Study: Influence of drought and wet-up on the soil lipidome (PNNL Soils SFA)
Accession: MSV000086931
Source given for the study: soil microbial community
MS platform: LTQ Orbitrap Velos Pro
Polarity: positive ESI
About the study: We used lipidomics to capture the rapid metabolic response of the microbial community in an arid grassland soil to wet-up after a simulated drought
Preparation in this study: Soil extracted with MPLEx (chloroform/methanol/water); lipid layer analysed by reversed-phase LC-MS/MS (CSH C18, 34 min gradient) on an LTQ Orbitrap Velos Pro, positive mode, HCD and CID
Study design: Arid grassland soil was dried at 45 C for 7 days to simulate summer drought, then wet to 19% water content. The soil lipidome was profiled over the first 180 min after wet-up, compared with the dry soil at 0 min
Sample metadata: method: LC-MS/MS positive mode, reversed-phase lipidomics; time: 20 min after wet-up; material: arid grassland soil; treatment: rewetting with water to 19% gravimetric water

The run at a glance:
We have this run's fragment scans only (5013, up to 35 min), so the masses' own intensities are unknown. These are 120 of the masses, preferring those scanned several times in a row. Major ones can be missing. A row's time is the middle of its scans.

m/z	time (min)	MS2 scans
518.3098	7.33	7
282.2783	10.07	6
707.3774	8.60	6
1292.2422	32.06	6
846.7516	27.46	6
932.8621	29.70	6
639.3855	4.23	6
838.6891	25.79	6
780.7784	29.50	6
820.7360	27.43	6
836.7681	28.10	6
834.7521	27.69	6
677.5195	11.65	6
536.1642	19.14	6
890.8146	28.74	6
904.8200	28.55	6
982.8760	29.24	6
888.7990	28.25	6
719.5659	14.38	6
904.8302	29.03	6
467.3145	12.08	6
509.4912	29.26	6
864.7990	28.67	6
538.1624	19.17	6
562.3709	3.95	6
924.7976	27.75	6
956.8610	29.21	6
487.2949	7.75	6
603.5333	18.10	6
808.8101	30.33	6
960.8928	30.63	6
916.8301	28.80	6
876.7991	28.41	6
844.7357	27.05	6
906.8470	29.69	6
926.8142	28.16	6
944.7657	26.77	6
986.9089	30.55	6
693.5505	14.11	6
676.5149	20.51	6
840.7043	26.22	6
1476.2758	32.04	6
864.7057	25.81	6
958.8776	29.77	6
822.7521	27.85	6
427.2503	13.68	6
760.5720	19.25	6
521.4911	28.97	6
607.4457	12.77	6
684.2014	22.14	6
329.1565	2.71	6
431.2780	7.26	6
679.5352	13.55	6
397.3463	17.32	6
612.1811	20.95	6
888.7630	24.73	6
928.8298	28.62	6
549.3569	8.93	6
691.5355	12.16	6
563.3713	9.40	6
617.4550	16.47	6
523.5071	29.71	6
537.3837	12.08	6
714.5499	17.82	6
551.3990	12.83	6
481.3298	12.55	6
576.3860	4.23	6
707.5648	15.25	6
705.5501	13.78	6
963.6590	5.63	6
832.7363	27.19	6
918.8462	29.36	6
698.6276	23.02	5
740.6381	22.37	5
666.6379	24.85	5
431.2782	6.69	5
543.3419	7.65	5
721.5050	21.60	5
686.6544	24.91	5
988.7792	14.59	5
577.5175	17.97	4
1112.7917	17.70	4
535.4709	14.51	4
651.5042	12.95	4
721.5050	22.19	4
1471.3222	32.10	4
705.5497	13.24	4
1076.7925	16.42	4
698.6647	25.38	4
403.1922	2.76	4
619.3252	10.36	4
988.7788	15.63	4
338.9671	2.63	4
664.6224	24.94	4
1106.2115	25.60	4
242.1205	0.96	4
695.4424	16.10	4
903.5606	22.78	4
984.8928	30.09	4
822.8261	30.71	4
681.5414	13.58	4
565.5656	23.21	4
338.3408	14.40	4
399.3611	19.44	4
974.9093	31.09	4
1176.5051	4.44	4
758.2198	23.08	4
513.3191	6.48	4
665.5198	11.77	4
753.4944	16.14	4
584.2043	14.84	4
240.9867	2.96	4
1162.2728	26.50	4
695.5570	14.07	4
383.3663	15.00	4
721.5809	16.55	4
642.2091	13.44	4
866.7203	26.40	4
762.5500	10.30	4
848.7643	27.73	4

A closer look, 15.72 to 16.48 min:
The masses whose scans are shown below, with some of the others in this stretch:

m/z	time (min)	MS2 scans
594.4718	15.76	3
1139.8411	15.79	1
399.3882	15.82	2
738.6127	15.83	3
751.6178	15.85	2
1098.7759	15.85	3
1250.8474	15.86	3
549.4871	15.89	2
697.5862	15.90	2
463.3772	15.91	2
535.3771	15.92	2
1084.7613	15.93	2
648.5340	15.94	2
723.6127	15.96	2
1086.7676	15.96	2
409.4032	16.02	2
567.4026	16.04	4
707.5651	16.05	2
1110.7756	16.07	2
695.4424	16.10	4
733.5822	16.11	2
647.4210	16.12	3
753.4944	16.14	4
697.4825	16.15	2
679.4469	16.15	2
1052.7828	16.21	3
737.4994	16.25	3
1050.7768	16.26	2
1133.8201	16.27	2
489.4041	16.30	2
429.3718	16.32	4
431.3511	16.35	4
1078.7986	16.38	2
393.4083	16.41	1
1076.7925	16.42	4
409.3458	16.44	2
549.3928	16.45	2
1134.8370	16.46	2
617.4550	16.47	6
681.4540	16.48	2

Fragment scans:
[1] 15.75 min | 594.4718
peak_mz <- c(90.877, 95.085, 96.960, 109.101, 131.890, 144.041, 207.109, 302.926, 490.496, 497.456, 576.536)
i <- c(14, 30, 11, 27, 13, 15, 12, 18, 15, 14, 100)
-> Likely formula C35H60O6 ([M+NH4]+, ion C35H64NO6+).

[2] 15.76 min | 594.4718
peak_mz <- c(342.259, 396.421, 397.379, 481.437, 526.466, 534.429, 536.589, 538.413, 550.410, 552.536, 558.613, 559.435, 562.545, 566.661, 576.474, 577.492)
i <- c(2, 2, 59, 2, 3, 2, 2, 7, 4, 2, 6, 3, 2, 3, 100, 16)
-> Best ion formula, uncertain: C35H64NO6+.

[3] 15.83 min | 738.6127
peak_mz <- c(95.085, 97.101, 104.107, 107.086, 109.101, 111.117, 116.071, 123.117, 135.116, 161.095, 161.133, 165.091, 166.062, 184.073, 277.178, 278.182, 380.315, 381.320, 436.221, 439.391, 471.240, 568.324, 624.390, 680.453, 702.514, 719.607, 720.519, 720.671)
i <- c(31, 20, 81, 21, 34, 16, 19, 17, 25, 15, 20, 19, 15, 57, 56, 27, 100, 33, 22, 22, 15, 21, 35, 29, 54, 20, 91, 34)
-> By mass alone: 135.116 C10H15+, 123.117 C9H15+, 116.071 C5H10NO2+, 111.117 C8H15+, 109.101 C8H13+, 107.086 C8H11+, 104.107 C5H14NO+, 97.101 C7H13+, 95.085 C7H11+. No confident formula. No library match.

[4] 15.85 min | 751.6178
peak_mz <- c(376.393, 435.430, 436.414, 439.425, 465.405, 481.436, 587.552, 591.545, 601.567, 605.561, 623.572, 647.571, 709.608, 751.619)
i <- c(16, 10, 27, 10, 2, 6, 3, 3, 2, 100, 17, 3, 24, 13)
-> Neutral losses: C2H2O to 709.608, C6H10O4 to 605.561. Tentative formulas, best first: C44H83N2O7+ 0.34. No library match.

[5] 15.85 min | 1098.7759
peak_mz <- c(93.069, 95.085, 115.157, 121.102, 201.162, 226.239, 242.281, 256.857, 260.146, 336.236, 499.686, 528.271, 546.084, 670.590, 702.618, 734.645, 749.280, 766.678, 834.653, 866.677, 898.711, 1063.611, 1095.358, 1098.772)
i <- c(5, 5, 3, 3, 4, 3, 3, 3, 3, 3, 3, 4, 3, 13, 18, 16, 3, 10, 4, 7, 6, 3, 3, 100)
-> By mass alone: 121.102 C9H13+, 95.085 C7H11+, 93.069 C7H9+. No confident formula. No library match.

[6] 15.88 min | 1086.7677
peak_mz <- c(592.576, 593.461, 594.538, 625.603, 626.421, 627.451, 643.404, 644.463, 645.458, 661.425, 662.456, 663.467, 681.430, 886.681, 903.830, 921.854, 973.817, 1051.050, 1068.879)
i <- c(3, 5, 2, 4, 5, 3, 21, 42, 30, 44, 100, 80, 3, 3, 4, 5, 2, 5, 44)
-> Best ion formula, uncertain: C70H104NO8+. This ion alone may not settle the call.
Annotated peaks: 663.467: C38H65NO8+• | 662.456: C45H60NO3+ | 661.425: C45H57O4+ | 645.458: C38H63NO7+• | 644.463: C39H64O7+• | 643.404: C37H57NO8+• | 626.421: C41H56NO4+

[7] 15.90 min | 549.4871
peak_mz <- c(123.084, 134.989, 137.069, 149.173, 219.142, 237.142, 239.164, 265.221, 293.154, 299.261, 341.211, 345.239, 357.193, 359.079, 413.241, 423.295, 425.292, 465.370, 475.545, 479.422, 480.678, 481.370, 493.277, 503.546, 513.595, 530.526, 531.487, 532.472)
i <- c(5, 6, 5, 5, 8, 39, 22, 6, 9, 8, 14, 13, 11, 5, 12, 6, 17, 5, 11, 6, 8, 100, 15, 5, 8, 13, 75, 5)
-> Ion formula C35H65O4+; adduct and structure open. This scan alone may not settle the call. Some main peaks are unassigned, so the spectrum may be mixed.

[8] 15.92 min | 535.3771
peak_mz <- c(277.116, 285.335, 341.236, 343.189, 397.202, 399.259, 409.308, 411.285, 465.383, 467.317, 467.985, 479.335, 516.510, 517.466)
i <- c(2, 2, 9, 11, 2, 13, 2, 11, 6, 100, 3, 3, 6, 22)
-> Best ion formula, uncertain: C35H51O4+.

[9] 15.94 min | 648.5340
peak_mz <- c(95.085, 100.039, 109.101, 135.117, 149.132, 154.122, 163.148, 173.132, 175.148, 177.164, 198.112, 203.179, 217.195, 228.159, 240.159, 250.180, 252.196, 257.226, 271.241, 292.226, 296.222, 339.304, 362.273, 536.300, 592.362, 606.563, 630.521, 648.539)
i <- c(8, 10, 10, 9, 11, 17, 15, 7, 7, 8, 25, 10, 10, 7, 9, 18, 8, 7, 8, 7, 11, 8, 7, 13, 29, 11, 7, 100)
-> By mass alone: 173.132 C13H17+, 163.148 C12H19+, 154.122 C9H16NO+, 149.132 C11H17+, 135.117 C10H15+, 109.101 C8H13+, 100.039 C4H6NO2+, 95.085 C7H11+. No confident formula. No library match.

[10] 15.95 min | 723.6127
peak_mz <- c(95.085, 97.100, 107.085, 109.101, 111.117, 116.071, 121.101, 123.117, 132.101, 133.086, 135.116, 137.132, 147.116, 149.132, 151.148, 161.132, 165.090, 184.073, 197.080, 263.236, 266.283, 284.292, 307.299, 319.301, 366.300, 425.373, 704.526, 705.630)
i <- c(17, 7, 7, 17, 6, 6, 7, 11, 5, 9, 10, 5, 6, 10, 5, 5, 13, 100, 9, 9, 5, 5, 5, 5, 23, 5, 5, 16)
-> By mass alone: 161.132 C12H17+, 151.148 C11H19+, 149.132 C11H17+, 147.116 C11H15+, 137.132 C10H17+, 135.116 C10H15+, 133.086 C6H13O3+, 132.101 C6H14NO2+, 123.117 C9H15+, 121.101 C9H13+, 116.071 C5H10NO2+, 111.117 C8H15+, 109.101 C8H13+, 107.085 C8H11+, 97.100 C7H13+, 95.085 C7H11+. No confident formula. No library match.

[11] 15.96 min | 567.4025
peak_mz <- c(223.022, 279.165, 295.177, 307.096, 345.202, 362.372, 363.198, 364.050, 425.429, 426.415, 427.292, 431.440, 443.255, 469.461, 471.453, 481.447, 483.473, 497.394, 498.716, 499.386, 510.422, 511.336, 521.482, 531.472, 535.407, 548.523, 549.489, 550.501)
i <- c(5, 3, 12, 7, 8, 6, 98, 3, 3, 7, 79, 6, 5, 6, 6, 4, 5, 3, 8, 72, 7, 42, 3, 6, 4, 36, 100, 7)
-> Ion formula C36H55O5+; adduct and structure open. This scan alone may not settle the call. Some main peaks are unassigned, so the spectrum may be mixed.

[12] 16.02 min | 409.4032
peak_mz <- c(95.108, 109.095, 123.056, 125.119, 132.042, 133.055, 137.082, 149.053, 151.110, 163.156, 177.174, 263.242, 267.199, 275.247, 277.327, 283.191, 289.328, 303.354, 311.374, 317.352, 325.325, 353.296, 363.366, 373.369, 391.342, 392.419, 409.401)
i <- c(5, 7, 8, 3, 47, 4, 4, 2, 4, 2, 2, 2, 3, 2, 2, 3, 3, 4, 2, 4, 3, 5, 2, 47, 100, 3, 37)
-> Best ion formula, uncertain: C27H53O2+. This scan alone may not settle the call. Some main peaks are unassigned, so the spectrum may be mixed.

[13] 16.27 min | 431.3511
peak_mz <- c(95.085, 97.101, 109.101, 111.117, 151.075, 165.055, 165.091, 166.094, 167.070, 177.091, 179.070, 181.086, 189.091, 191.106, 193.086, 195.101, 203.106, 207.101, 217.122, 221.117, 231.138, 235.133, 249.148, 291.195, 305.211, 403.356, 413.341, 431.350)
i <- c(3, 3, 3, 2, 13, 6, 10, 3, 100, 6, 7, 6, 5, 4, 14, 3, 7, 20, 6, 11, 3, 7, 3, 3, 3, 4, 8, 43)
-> Ion formula C28H47O3+; adduct and structure open.
Annotated peaks: 431.350: C28H47O3+ precursor | 413.341: C28H45O2+ (H2O lost) | 235.133: C14H19O3+ | 221.117: C13H17O3+ | 217.122: C14H17O2+ | 207.101: C12H15O3+ | 203.106: C13H15O2+ | 193.086: C11H13O3+ | 189.091: C12H13O2+ | 181.086: C10H13O3+ | 179.070: C10H11O3+ | 177.091: C11H13O2+ | 167.070: C9H11O3+ | 165.091: C10H13O2+ | 165.055: C9H9O3+ | 151.075: C9H11O2+

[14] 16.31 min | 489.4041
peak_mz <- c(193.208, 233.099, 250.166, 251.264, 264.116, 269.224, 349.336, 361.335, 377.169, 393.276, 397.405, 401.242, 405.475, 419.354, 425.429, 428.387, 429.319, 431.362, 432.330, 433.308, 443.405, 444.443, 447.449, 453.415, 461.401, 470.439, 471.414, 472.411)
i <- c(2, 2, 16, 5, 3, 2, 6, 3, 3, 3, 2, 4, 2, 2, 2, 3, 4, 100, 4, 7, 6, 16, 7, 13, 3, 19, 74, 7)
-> Best ion formula, uncertain: C30H53N2O3+. This scan alone may not settle the call.

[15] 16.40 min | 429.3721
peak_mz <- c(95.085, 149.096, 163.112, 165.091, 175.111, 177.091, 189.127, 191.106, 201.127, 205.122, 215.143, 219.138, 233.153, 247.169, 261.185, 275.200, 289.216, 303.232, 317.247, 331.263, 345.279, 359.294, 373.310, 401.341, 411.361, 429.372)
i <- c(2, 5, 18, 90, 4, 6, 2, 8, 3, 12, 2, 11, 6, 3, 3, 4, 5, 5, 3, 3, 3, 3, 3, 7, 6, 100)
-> Ion formula C29H49O2+; adduct and structure open. Likely class: Prenol lipids.
Annotated peaks: 429.372: C29H49O2+ precursor | 411.361: C29H47O+ (H2O lost) | 401.341: C27H45O2+ (C2H4 lost) | 303.232: C20H31O2+ | 289.216: C19H29O2+ | 275.200: C18H27O2+ | 233.153: C15H21O2+ | 219.138: C14H19O2+ | 205.122: C13H17O2+ | 191.106: C12H15O2+ | 177.091: C11H13O2+ | 175.111: C12H15O+ | 165.091: C10H13O2+ | 163.112: C11H15O+ | 149.096: C10H13O+

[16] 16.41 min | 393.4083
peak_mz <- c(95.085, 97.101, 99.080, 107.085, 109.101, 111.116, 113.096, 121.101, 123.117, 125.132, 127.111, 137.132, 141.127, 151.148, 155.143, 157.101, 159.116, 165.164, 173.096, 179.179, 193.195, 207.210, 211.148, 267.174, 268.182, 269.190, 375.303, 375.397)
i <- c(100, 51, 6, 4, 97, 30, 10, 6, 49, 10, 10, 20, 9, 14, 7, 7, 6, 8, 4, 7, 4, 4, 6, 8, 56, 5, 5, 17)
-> Likely formula C27H52O ([M+H]+, ion C27H53O+).
Structure candidates for C27H52O [M+H]+, most likely first: heptacos-18-en-2-one, CCCCCCCCC=CCCCCCCCCCCCCCCCC(C)=O: 9% | CCCCCCCCC=CCCCCCCCCCCCC(=O)CCCCC (in silico): 4% | heptacos-18-en-10-one, CCCCCCCCC=CCCCCCCCC(=O)CCCCCCCCC: 3% | CCCCCCCCC=CCCCCCCCCCCCCCC(=O)CCC (in silico): 3% | other: 81%
Annotated peaks: 375.397: C27H51+ (H2O lost) | 207.210: C15H27+ | 193.195: C14H25+ | 179.179: C13H23+ | 165.164: C12H21+ | 155.143: C10H19O+ | 151.148: C11H19+ | 141.127: C9H17O+ | 137.132: C10H17+ | 127.111: C8H15O+ | 125.132: C9H17+ | 123.117: C9H15+ | 121.101: C9H13+ | 113.096: C7H13O+ | 111.116: C8H15+ | 109.101: C8H13+ | 107.085: C8H11+ | 99.080: C6H11O+ | 97.101: C7H13+ | 95.085: C7H11+

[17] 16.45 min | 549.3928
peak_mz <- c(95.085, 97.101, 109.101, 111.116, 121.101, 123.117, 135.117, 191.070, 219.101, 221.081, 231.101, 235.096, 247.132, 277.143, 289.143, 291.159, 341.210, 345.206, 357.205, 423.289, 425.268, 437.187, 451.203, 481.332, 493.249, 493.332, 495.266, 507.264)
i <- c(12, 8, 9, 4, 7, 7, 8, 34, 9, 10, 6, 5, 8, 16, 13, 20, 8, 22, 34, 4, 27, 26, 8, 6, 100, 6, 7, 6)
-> Best ion formula, uncertain: C36H53O4+.
Annotated peaks: 493.332: C32H45O4+ (C4H8 lost) | 481.332: C31H45O4+ (C5H8 lost) | 425.268: C27H37O4+ | 423.289: C28H39O3+ | 357.205: C22H29O4+ | 345.206: C21H29O4+ | 341.210: C22H29O3+ | 291.159: C17H23O4+ | 289.143: C17H21O4+ | 277.143: C16H21O4+ | 247.132: C15H19O3+ | 235.096: C13H15O4+ | 231.101: C14H15O3+ | 221.081: C12H13O4+ | 219.101: C13H15O3+ | 191.070: C11H11O3+ | 135.117: C10H15+ | 123.117: C9H15+ | 121.101: C9H13+ | 111.116: C8H15+ | 109.101: C8H13+ | 97.101: C7H13+ | 95.085: C7H11+

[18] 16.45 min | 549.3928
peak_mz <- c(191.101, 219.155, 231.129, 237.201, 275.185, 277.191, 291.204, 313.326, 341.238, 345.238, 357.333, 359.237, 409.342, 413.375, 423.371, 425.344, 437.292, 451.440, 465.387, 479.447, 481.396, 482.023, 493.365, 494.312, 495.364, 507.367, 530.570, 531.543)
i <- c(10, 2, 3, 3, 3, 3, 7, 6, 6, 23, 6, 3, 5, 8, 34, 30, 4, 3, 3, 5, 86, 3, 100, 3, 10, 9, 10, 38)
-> Best ion formula, uncertain: C36H53O4+. This scan alone may not settle the call. Some main peaks are unassigned, so the spectrum may be mixed.

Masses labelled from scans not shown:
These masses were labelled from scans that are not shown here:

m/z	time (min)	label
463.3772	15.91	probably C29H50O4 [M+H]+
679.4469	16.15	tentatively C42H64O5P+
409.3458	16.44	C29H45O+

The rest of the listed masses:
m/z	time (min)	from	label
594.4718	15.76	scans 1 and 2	probably C35H60O6 [M+NH4]+
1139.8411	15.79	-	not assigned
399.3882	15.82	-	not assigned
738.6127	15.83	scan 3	not assigned
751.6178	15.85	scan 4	not assigned
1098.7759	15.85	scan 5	not assigned
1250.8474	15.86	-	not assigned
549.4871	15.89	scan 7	probably C35H65O4+ (the spectrum may be mixed)
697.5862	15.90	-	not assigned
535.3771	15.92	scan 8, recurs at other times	tentatively C35H51O4+ (perhaps background, or a peak's tail)
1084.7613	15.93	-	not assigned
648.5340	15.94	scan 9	not assigned
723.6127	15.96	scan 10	not assigned
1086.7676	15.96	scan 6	tentatively C70H104NO8+
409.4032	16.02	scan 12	tentatively C27H53O2+ (the spectrum may be mixed)
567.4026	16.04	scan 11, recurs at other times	probably C36H55O5+ (the spectrum may be mixed) (perhaps background, or a peak's tail)
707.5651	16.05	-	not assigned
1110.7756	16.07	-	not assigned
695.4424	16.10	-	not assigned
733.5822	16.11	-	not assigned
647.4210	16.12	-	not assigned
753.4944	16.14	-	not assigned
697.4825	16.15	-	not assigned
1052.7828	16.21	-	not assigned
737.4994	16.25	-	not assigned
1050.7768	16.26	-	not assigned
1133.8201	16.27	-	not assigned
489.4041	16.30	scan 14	tentatively C30H53N2O3+
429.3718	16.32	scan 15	C29H49O2+
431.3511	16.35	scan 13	C28H47O3+
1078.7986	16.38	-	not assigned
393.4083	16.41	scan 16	probably C27H52O [M+H]+
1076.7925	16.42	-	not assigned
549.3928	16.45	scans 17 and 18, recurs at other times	tentatively C36H53O4+ (perhaps background, or a peak's tail)
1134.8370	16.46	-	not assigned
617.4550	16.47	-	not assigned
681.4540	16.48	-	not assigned